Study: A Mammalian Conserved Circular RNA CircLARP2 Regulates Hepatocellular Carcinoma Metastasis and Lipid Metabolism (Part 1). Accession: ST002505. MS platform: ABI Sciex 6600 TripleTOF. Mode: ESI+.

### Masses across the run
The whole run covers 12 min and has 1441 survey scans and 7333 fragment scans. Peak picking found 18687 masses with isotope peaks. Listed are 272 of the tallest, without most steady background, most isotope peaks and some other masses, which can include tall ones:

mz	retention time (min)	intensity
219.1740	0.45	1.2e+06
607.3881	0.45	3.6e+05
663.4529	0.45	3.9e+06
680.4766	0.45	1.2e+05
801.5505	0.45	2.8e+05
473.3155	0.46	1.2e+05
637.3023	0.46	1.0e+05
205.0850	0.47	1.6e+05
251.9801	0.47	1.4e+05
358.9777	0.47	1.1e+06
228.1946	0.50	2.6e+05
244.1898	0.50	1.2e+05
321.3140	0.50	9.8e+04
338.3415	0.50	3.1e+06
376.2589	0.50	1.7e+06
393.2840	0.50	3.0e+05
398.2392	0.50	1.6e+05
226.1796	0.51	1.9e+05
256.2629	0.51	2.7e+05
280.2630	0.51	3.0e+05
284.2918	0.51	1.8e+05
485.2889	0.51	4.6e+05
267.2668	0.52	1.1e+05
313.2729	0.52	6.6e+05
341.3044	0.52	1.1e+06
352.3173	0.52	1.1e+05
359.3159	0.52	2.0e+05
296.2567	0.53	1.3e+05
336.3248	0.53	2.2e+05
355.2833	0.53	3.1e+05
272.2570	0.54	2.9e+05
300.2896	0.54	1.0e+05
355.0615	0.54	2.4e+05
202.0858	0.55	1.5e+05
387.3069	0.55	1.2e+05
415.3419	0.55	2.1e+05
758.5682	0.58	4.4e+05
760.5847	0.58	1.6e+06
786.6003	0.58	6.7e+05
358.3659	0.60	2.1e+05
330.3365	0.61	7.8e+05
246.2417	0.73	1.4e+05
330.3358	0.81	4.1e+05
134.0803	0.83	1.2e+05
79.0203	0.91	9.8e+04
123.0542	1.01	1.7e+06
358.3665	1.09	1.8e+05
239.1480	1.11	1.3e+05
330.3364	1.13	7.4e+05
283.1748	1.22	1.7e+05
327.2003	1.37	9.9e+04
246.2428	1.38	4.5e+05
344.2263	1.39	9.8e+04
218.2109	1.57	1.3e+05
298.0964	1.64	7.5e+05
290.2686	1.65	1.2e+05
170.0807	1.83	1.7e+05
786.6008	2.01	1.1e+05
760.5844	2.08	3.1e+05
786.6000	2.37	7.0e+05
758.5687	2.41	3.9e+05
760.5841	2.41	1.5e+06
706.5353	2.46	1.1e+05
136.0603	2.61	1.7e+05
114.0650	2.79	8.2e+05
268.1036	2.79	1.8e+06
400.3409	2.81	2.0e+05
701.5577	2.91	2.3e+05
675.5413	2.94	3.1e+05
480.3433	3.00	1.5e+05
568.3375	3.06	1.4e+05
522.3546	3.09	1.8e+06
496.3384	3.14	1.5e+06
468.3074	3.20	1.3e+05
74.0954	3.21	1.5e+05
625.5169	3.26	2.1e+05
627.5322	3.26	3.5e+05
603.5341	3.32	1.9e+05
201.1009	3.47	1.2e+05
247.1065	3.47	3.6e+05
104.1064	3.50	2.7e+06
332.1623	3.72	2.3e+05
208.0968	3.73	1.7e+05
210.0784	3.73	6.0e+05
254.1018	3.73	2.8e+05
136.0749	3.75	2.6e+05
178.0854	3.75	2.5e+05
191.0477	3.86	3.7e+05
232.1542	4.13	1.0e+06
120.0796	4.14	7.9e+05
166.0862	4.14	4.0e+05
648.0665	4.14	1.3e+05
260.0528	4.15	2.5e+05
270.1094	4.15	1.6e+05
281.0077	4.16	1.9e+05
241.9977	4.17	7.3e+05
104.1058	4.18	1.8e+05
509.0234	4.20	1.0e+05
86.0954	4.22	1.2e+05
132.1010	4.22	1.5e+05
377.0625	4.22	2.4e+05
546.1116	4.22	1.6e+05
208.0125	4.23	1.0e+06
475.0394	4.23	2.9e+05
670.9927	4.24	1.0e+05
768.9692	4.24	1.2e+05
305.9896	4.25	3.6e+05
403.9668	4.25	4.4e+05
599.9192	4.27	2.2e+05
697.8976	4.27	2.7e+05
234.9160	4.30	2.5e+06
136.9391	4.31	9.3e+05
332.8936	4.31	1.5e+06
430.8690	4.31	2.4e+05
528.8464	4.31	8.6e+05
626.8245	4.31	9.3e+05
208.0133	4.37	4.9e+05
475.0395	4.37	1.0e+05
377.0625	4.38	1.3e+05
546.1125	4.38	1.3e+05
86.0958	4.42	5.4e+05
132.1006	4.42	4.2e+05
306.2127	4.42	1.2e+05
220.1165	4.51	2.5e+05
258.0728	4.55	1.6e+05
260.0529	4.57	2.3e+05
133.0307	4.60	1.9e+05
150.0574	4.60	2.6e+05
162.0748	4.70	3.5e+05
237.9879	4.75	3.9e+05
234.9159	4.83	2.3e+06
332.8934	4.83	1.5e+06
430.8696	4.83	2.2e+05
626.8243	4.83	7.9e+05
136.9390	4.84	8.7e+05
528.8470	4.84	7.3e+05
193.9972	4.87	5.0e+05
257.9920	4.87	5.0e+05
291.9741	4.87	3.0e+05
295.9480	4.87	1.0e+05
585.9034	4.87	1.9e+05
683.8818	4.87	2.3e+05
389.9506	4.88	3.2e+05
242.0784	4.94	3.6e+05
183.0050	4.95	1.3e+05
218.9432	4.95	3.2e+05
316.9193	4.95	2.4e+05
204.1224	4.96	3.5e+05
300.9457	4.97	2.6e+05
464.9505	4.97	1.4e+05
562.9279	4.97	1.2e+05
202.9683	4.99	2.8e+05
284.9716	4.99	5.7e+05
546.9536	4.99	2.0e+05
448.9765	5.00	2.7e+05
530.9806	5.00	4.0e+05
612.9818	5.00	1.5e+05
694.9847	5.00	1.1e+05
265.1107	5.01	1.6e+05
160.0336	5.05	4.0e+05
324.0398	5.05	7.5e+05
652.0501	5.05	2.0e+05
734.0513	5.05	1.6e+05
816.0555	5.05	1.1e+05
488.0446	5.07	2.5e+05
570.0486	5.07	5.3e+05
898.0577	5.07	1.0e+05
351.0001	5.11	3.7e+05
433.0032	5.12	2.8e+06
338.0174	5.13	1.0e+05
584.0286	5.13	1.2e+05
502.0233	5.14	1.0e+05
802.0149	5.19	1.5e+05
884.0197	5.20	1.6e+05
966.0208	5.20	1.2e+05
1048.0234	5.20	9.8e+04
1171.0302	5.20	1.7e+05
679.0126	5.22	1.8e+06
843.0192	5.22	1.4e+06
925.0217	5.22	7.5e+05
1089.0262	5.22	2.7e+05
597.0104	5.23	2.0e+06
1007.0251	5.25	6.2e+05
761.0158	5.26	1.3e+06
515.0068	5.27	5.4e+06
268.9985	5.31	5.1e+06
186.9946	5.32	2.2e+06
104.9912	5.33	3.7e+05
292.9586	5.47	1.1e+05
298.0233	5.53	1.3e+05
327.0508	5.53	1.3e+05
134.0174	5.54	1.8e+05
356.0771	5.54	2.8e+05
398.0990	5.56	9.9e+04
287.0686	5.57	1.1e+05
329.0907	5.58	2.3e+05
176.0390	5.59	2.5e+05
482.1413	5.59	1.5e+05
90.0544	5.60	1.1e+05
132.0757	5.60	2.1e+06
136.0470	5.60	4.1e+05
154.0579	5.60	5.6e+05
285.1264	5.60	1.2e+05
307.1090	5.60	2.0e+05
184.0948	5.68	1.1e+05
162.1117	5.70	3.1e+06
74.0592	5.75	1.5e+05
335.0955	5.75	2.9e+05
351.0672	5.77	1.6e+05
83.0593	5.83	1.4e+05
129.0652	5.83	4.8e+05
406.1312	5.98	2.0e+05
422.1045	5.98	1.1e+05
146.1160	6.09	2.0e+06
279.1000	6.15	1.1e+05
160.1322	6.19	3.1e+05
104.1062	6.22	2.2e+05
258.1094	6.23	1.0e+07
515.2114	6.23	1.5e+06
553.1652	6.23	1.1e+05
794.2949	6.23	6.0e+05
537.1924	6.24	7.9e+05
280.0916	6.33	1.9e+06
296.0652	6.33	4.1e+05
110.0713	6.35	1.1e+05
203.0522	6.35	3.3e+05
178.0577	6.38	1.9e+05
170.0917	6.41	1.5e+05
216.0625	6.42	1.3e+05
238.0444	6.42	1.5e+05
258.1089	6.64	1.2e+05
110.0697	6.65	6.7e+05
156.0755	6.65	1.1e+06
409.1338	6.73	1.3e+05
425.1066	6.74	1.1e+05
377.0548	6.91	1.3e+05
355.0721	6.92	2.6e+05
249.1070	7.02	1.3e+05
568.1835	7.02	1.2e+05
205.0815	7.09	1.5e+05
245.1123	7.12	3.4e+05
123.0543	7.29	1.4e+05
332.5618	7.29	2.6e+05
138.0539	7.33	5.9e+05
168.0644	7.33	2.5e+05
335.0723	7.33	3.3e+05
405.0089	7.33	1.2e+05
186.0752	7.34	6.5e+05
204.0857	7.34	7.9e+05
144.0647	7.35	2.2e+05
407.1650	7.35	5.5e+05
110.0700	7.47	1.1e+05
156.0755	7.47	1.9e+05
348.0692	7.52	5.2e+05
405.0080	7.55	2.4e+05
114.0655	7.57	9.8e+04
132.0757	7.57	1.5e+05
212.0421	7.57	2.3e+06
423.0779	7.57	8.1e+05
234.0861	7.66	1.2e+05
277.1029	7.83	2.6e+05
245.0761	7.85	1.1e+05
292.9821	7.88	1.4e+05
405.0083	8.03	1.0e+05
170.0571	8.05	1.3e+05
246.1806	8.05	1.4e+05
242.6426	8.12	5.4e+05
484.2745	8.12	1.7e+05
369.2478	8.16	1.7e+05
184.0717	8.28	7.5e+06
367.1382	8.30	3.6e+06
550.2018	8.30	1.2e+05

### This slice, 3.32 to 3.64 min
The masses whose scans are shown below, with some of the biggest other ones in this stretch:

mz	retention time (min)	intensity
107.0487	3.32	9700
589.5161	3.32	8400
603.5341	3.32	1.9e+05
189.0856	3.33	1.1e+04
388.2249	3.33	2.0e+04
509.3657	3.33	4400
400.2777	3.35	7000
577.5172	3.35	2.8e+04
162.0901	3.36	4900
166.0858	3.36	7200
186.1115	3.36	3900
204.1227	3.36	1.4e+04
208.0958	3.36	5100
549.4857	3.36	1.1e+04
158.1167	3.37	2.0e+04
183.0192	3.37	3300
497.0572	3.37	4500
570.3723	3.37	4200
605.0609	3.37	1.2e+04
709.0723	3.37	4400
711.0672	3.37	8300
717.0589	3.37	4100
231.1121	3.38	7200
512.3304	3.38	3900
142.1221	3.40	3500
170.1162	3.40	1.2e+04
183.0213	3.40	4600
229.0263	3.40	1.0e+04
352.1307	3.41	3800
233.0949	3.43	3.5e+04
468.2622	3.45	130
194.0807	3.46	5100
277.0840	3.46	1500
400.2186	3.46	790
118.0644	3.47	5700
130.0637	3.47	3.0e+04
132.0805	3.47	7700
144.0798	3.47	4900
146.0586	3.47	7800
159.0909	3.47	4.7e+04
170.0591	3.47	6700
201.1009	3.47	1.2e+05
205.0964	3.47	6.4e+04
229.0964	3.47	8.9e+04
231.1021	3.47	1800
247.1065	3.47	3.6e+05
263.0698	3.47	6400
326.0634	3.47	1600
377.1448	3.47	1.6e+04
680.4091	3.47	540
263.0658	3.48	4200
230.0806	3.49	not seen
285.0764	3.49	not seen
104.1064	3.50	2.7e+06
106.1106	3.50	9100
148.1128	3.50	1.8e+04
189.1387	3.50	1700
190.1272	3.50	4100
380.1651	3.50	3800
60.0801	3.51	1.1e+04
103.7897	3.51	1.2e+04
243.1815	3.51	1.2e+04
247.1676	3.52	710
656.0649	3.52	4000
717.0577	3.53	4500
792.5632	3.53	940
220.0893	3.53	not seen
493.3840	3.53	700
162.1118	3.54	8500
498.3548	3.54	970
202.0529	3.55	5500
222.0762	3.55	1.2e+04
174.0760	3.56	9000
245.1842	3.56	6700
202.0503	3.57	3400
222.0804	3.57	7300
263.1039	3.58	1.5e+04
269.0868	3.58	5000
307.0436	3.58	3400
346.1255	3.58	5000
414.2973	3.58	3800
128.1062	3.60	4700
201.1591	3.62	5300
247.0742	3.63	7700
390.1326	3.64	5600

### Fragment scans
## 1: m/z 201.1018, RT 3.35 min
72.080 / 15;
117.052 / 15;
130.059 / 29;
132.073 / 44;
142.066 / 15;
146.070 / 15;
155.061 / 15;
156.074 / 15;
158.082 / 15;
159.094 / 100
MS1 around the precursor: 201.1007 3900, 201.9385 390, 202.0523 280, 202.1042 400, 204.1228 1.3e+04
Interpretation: Ion formula probably C12H13N2O+. This scan alone may not settle the call. Much of the strong signal is not assigned to this ion.

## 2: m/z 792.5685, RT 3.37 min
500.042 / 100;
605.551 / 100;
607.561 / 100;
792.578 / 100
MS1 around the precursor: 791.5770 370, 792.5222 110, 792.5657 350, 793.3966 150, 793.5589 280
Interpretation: Ion formula probably C42H83NO10P+. The spectrum may be mixed.
Peak formulas, by exact mass: 792.578 C42H83NO10P+ (precursor) | 605.551 C39H73O4+ loss of C3H10NO6P

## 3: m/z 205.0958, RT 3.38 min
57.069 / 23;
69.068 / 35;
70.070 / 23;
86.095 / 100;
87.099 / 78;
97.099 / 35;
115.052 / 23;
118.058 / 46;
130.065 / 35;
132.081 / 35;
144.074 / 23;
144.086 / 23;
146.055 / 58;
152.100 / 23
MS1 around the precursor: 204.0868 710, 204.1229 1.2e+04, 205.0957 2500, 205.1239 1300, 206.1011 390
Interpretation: Ion formula probably C11H13N2O2+. Much of the strong signal is not assigned to this ion.

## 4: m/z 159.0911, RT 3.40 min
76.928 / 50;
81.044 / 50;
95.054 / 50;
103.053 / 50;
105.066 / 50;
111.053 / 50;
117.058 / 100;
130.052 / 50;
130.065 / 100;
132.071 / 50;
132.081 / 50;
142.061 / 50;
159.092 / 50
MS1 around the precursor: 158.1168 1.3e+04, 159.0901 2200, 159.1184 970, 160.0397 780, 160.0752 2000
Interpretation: Ion C10H11N2+, likely [M+H]+ of C10H10N2; structure open.
Peak formulas, by exact mass: 159.092 C10H11N2+ (precursor) | 132.081 C9H10N+ loss of HCN | 130.065 C9H8N+ loss of CH3N | 103.053 C8H7+ loss of C2H4N2 | 81.044 C4H5N2+ loss of C6H6

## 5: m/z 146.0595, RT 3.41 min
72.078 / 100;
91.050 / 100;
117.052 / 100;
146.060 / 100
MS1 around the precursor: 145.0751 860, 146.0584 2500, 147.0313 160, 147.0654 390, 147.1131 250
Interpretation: Ion formula probably C9H8NO+. Much of the strong signal is not assigned to this ion.

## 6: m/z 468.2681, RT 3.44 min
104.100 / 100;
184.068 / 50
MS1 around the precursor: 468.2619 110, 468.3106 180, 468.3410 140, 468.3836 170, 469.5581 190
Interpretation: Ion formula probably C21H39N3NaO7+. Another ion of the same compound would help confirm this.

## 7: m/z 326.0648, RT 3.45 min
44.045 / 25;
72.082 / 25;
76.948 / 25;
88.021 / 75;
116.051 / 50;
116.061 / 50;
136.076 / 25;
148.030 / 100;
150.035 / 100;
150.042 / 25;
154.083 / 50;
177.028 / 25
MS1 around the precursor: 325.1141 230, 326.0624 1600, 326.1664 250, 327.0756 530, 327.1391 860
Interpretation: Mass differences fit C6H8O6 to 150.035. Low-mass fragments fit 72.082 C4H10N+.

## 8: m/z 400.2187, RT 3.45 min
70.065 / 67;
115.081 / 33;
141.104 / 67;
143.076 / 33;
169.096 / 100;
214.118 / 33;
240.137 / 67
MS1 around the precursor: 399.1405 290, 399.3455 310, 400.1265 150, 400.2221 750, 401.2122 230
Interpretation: Ion C17H30N5O6+, likely [M+H]+ of C17H29N5O6; structure open. Class: Polypeptides.
Structure candidates for C17H29N5O6 [M+H]+, most likely first: CC(N)C(=O)N1CCCC1C(=O)NC(C)C(=O)NC(C)C(=O)NC(C)C(=O)O (in silico), p=13% | CC(NC(=O)C(C)NC(=O)C(C)NC(=O)C(C)NC(=O)C1CCCN1)C(=O)O, p=6% | not listed, p=81%
Peak formulas, by exact mass: 214.118 C9H16N3O3+ loss of C8H14N2O3 | 169.096 C8H13N2O2+ | 70.065 C4H8N+

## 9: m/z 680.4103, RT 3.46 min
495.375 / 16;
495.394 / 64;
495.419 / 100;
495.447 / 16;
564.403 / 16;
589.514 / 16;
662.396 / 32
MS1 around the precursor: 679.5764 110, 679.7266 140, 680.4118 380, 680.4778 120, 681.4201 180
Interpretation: Candidate ion formulas, none certain: C35H58N3O10+ 0.22. The spectrum may be mixed.

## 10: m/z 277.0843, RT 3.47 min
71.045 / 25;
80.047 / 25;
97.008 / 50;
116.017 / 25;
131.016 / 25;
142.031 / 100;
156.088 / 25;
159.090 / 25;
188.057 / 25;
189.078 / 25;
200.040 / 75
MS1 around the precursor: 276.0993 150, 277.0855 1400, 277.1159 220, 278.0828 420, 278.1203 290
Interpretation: Unassigned.

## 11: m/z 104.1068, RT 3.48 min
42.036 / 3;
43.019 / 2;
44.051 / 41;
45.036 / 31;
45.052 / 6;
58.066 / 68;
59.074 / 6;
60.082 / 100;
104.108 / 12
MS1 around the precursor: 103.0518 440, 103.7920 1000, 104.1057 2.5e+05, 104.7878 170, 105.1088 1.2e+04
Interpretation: [M]+, C5H14NO, C[N+](C)(C)CCO, Choline [level 2]. (Organic nitrogen compounds > Organonitrogen compounds).
Peak formulas, by exact mass: 60.082 C3H10N+ protonated trimethylamine | 58.066 C3H8N+ dimethyliminium

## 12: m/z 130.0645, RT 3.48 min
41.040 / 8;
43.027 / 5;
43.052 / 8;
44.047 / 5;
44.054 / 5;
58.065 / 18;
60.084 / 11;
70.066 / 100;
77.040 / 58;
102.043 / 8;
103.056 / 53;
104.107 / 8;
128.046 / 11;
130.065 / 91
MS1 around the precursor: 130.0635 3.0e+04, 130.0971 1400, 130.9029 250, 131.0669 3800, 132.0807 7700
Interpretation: Composition C9H8N+; not identified further. This scan alone may not settle the call.

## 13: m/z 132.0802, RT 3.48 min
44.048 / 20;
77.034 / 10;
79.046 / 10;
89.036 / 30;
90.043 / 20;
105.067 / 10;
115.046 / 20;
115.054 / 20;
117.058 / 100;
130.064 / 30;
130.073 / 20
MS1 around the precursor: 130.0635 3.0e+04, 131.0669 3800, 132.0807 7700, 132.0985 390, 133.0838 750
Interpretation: Composition C9H10N+; not identified further. This scan alone may not settle the call.
Peak formulas, by exact mass: 115.054 C9H7+ loss of NH3 | 44.048 C2H6N+ loss of C7H4

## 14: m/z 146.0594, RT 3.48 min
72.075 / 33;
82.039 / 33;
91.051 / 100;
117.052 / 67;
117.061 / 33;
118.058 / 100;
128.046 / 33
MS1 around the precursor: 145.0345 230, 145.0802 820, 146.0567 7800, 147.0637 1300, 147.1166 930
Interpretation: Ion formula probably C9H8NO+. Much of the strong signal is not assigned to this ion.

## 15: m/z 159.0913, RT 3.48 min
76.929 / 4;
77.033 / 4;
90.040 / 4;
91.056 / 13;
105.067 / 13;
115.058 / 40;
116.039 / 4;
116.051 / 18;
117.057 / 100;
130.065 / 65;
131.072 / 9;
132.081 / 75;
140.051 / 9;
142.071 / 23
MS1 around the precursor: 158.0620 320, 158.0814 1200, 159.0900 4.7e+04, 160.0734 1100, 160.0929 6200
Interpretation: Composition C10H11N2+; not identified further. Possibly formed in the source.
Peak formulas, by exact mass: 132.081 C9H10N+ loss of HCN | 130.065 C9H8N+ loss of CH3N | 116.051 C8H6N+ loss of C2H5N

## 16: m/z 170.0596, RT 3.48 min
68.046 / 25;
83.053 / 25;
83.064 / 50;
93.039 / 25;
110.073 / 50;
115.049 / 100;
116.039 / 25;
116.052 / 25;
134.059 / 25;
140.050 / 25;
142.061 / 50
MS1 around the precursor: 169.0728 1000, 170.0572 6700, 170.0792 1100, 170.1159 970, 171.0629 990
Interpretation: Mass differences fit CH2O to 140.050.

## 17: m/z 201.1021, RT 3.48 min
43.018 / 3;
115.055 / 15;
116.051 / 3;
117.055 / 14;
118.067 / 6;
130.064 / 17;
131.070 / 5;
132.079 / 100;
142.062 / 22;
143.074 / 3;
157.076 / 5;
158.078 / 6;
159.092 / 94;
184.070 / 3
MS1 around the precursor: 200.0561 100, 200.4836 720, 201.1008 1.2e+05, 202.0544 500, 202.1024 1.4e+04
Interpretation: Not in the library, but it fragments like Oxonoreleagnine (O=C1NCCc2c1[nH]c1ccccc21) offset by +14.0157 = +CH2. Ion C12H13N2O+, neutral C12H12N2O. The formula is firmer than the structure.
Peak formulas, by exact mass: 159.092 C10H11N2+ loss of C2H2O | 157.076 C10H9N2+ loss of C2H4O | 132.079 C9H10N+ loss of C3H3NO | 130.064 C9H8N+ loss of C3H5NO | 116.051 C8H6N+ loss of C4H7NO | 115.055 C9H7+ loss of C3H6N2O

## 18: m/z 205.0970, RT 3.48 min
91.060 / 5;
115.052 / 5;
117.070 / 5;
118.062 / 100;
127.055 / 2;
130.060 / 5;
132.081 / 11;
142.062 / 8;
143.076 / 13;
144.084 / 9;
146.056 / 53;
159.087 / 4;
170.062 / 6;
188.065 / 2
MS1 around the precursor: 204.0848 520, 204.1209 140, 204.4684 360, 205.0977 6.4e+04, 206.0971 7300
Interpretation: Composition C11H13N2O2+; not identified further. This scan alone may not settle the call. Much of the strong signal is not assigned to this ion.

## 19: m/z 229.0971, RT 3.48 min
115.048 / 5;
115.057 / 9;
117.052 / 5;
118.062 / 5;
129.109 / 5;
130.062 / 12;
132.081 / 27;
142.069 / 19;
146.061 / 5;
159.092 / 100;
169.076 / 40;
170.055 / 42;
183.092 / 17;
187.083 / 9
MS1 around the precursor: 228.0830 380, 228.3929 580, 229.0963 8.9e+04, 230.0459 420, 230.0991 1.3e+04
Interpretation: Ion C13H13N2O2+, likely [M+H]+ of C13H12N2O2; structure open.
Structure candidates, most likely first: N-Acetyltryptophan, CC(=O)NC(Cc1c[nH]c2ccccc12)C(=O)O as [M+H-H2O]+, p=5% | N-[4-(2-formylpyrrol-1-yl)phenyl]acetamide, CC(=O)Nc1ccc(-n2cccc2C=O)cc1 as [M+H]+, p=5% | CC(=O)Nc1cccc(-n2cccc2C=O)c1 as [M+H]+ (in silico), p=4% | not listed, p=86%
Peak formulas, by exact mass: 183.092 C12H11N2+ loss of CH2O2 | 169.076 C11H9N2+ loss of C2H4O2 | 159.092 C10H11N2+ loss of C3H2O2 | 146.061 C9H8NO+ loss of C4H5NO | 132.081 C9H10N+ loss of C4H3NO2

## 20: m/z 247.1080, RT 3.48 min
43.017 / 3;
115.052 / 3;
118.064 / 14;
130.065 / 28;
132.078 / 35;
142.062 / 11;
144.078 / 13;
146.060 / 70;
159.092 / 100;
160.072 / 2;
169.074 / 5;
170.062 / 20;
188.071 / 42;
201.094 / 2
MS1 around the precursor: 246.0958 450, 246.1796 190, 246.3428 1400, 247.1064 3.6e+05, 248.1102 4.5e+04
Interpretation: [M+H]+, C13H14N2O3, CC(O)=NC(Cc1c[nH]c2ccccc12)C(=O)O, N-Acetyltryptophan [level 2] Regioisomers cannot be ruled out by MS2. Belongs to Carboxylic acids and derivatives.
Peak formulas, by exact mass: 188.071 C11H10NO2+ (*C(Cc1c[nH]c2ccccc12)C(=O)O) | 159.092 C10H11N2+ tryptophan immonium | 146.060 C9H8NO+ loss of C4H7NO2 | 130.065 C9H8N+ indolylmethyl (quinolinium) | 118.064 C8H8N+ (*c1c[nH]c2ccccc12)

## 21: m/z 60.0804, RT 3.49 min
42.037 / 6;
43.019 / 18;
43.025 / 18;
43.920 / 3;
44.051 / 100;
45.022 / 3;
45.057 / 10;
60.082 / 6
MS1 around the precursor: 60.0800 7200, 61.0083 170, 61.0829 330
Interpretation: Composition C3H10N+; not identified further. Possibly formed in the source. Much of the strong signal is not assigned to this ion.

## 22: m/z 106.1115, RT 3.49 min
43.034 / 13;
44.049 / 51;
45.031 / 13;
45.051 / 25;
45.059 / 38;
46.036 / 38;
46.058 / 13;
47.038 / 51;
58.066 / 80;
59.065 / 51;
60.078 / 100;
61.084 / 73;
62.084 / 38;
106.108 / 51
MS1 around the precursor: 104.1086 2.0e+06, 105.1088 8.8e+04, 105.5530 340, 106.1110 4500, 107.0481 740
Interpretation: Mass differences fit C3H9N to 47.038. The spectrum may be mixed.

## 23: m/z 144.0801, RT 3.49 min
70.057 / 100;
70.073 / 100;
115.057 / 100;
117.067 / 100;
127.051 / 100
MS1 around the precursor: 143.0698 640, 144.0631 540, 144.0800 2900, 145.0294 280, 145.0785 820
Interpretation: Composition C10H10N+; not identified further.

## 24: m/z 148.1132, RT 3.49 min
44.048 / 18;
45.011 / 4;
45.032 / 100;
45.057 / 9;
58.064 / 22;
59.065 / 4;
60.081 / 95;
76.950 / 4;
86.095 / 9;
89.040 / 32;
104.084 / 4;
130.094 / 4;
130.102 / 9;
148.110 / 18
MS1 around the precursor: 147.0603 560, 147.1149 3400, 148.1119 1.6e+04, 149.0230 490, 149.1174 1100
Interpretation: Mass differences fit C3H9N to 89.040. Low-mass fragments fit 58.064 C3H8N+, 44.048 C2H6N+.

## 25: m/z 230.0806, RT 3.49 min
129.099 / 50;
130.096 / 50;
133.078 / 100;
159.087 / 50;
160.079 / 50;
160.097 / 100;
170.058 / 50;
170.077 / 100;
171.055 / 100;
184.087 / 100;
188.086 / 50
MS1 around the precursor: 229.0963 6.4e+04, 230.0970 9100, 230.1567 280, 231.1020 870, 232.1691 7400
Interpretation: Composition C13H12NO3+; not identified further. Another ion of the same compound would help confirm this. Much of the strong signal is not assigned to this ion.

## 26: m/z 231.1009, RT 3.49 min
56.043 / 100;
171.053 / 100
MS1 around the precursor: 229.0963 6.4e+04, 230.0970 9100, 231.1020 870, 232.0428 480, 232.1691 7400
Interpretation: Ion formula probably C14H15O3+. Possibly formed in the source. Much of the strong signal is not assigned to this ion.

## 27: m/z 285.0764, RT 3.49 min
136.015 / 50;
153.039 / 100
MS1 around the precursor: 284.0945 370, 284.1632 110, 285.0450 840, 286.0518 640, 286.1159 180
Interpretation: Ion formula probably C16H13O5+. This scan alone may not settle the call. Much of the strong signal is not assigned to this ion.

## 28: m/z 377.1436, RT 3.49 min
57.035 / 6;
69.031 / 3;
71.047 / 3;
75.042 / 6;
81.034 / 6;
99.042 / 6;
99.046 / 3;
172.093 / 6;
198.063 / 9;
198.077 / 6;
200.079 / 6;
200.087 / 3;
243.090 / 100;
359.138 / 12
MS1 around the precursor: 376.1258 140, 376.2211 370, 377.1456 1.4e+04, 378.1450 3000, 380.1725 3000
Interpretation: C17H20N4O6, [M+H]+: Riboflavin or an isomer (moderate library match). Cc1cc2nc3c(O)nc(=O)nc-3n(CC(O)C(O)C(O)CO)c2cc1C.
Peak formulas, by exact mass: 200.087 C4H14N3O6+ loss of C13H7N | 81.034 C5H5O+ | 57.035 C3H5O+

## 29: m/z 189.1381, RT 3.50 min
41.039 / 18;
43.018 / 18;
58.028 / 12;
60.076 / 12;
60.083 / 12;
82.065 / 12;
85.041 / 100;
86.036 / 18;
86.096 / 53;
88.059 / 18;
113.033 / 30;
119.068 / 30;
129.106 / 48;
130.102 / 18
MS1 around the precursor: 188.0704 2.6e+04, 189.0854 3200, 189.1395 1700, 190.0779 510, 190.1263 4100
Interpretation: Low-mass fragments fit 41.039 C3H5+. The spectrum may be mixed.

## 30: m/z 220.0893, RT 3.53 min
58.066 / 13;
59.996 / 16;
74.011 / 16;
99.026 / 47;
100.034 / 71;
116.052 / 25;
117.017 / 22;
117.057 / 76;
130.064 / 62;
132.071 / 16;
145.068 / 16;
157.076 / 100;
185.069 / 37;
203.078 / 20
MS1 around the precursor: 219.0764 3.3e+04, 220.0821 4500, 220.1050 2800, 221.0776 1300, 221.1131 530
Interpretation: Candidate ion formulas, none certain: C11H14N3S+ 0.71. The first would be C11H13N3S as [M+H]+. Under C11H14N3S+: assigned product ions: 157.076 C10H9N2+, 130.064 C9H8N+, 116.052 C5H10NS+, 99.026 C5H7S+, 58.066 C3H8N+.

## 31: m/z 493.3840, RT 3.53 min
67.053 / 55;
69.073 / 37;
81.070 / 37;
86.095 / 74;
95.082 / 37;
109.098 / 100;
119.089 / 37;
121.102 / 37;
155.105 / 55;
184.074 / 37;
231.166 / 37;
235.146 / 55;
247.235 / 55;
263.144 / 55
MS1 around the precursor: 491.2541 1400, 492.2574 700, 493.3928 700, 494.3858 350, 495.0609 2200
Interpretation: Low-mass fragments fit 121.102 C9H13+.

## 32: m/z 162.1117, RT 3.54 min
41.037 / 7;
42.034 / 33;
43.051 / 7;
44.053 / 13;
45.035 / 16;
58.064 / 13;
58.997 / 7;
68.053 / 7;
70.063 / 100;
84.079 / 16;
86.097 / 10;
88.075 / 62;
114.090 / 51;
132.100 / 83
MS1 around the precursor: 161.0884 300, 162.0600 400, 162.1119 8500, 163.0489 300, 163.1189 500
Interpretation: Composition C7H16NO3+; not identified further.

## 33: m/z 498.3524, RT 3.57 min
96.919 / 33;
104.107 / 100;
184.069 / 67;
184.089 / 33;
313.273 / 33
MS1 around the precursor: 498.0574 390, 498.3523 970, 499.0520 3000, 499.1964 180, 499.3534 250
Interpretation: Ion formula probably C24H53NO7P+. Class: Glycerophospholipids. The spectrum may be mixed.
Structure candidates for C24H52NO7P [M+H]+, most likely first: CCCCCCCCCCCCCCCCOOCC(O)COP(=O)([O-])OCC[N+](C)(C)C, p=10% | CCCCCCCCOC(COCCC(O)CCCCC)COP(=O)([O-])OCC[N+](C)(C)C (in silico), p=7% | 1-O-(1-hydroxyhexadecyl)-glycero-3-phosphocholine, CCCCCCCCCCCCCCCC(O)OCC(O)COP(=O)([O-])OCC[N+](C)(C)C, p=5% | not listed, p=78%
Peak formulas, by exact mass: 313.273 C19H37O3+ | 104.107 C5H14NO+

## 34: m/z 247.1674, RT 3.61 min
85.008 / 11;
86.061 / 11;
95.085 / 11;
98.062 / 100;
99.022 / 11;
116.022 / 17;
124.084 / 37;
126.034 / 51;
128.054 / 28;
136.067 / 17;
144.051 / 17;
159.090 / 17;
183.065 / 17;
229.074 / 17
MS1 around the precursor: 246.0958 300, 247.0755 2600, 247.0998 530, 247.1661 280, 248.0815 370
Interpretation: Low-mass fragments fit 86.061 C4H8NO+. The spectrum may be mixed.

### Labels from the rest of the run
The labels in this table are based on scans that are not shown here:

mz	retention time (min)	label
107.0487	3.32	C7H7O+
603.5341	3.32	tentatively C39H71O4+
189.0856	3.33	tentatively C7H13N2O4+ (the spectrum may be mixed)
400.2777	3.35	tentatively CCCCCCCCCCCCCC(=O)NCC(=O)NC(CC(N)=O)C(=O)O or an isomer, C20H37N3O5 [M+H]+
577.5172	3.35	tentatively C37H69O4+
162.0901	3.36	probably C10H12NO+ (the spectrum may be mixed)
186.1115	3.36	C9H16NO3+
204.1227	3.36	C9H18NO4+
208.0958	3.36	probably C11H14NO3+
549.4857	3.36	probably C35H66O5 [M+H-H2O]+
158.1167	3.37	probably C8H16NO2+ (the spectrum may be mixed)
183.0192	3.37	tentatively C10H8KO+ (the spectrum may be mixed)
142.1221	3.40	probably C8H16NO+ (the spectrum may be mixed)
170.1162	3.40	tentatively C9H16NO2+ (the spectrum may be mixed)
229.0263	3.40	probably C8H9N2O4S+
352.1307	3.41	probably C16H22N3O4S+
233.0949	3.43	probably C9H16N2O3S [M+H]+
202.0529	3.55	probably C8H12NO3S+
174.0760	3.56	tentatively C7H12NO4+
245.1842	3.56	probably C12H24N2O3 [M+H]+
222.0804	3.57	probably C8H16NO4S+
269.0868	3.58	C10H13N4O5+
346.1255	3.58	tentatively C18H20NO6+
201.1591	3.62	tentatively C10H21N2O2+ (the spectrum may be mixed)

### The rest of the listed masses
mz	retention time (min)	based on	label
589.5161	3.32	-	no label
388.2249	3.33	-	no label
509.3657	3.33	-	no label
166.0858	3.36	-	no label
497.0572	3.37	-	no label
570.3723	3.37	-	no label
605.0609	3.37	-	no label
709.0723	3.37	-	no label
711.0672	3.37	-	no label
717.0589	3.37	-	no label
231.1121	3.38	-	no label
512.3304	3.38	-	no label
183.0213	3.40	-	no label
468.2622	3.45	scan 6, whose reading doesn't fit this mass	no label
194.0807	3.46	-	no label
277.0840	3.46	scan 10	no label
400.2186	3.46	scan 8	probably C17H29N5O6 [M+H]+
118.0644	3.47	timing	probably an in-source fragment of the molecule that gives 247.1065 (putatively N-Acetyltryptophan)
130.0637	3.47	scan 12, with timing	C9H8N+, probably an in-source fragment of the molecule that gives 247.1065 (putatively N-Acetyltryptophan)
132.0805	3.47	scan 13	probably C9H10N+
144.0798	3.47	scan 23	probably C10H10N+
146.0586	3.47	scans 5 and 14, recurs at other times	tentatively C9H8NO+ (the spectrum may be mixed) (perhaps background, or a peak's tail)
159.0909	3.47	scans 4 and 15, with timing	C10H11N2+, probably an in-source fragment of the molecule that gives 247.1065 (putatively N-Acetyltryptophan)
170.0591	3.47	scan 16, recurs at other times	no label (perhaps background, or a peak's tail)
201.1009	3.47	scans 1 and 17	tentatively C12H13N2O+ (the spectrum may be mixed)
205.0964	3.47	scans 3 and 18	tentatively C11H13N2O2+ (the spectrum may be mixed)
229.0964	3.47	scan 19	probably C13H12N2O2 [M+H]+
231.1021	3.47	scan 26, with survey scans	probably an isotope peak of 229.0964, and not the ion that its scan alone suggests
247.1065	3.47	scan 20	putatively N-Acetyltryptophan, C13H14N2O3 [M+H]+
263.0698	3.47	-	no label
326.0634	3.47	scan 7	no label
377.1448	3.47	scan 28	tentatively Riboflavin or an isomer, C17H20N4O6 [M+H]+
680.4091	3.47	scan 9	no label
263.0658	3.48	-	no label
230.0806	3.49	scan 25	probably C13H12NO3+ (the spectrum may be mixed) (not in the survey scan, so doubtful)
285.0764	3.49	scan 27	tentatively C16H13O5+ (the spectrum may be mixed) (not in the survey scan, so doubtful)
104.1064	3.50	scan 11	putatively Choline, C5H14NO [M]+
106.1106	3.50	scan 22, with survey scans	probably an isotope peak of 104.1064
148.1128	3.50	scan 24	no label
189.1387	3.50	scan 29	no label
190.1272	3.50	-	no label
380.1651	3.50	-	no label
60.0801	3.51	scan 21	probably C3H10N+ (the spectrum may be mixed)
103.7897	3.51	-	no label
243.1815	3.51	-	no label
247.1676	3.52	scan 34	no label
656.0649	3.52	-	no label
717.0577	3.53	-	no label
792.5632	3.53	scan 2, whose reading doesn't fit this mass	no label
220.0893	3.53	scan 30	no label
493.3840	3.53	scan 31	no label
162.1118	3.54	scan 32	probably C7H16NO3+
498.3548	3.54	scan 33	tentatively C24H53NO7P+ (the spectrum may be mixed)
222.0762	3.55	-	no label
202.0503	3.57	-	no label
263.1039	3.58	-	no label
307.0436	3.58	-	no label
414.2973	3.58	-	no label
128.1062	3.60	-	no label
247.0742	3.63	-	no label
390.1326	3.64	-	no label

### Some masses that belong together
- At 3.47 min, 4 masses probably come from one molecule, putatively N-Acetyltryptophan (C13H14N2O3): 247.1065 [M+H]+, 118.0644 fragment, 130.0637 fragment and 159.0909 fragment.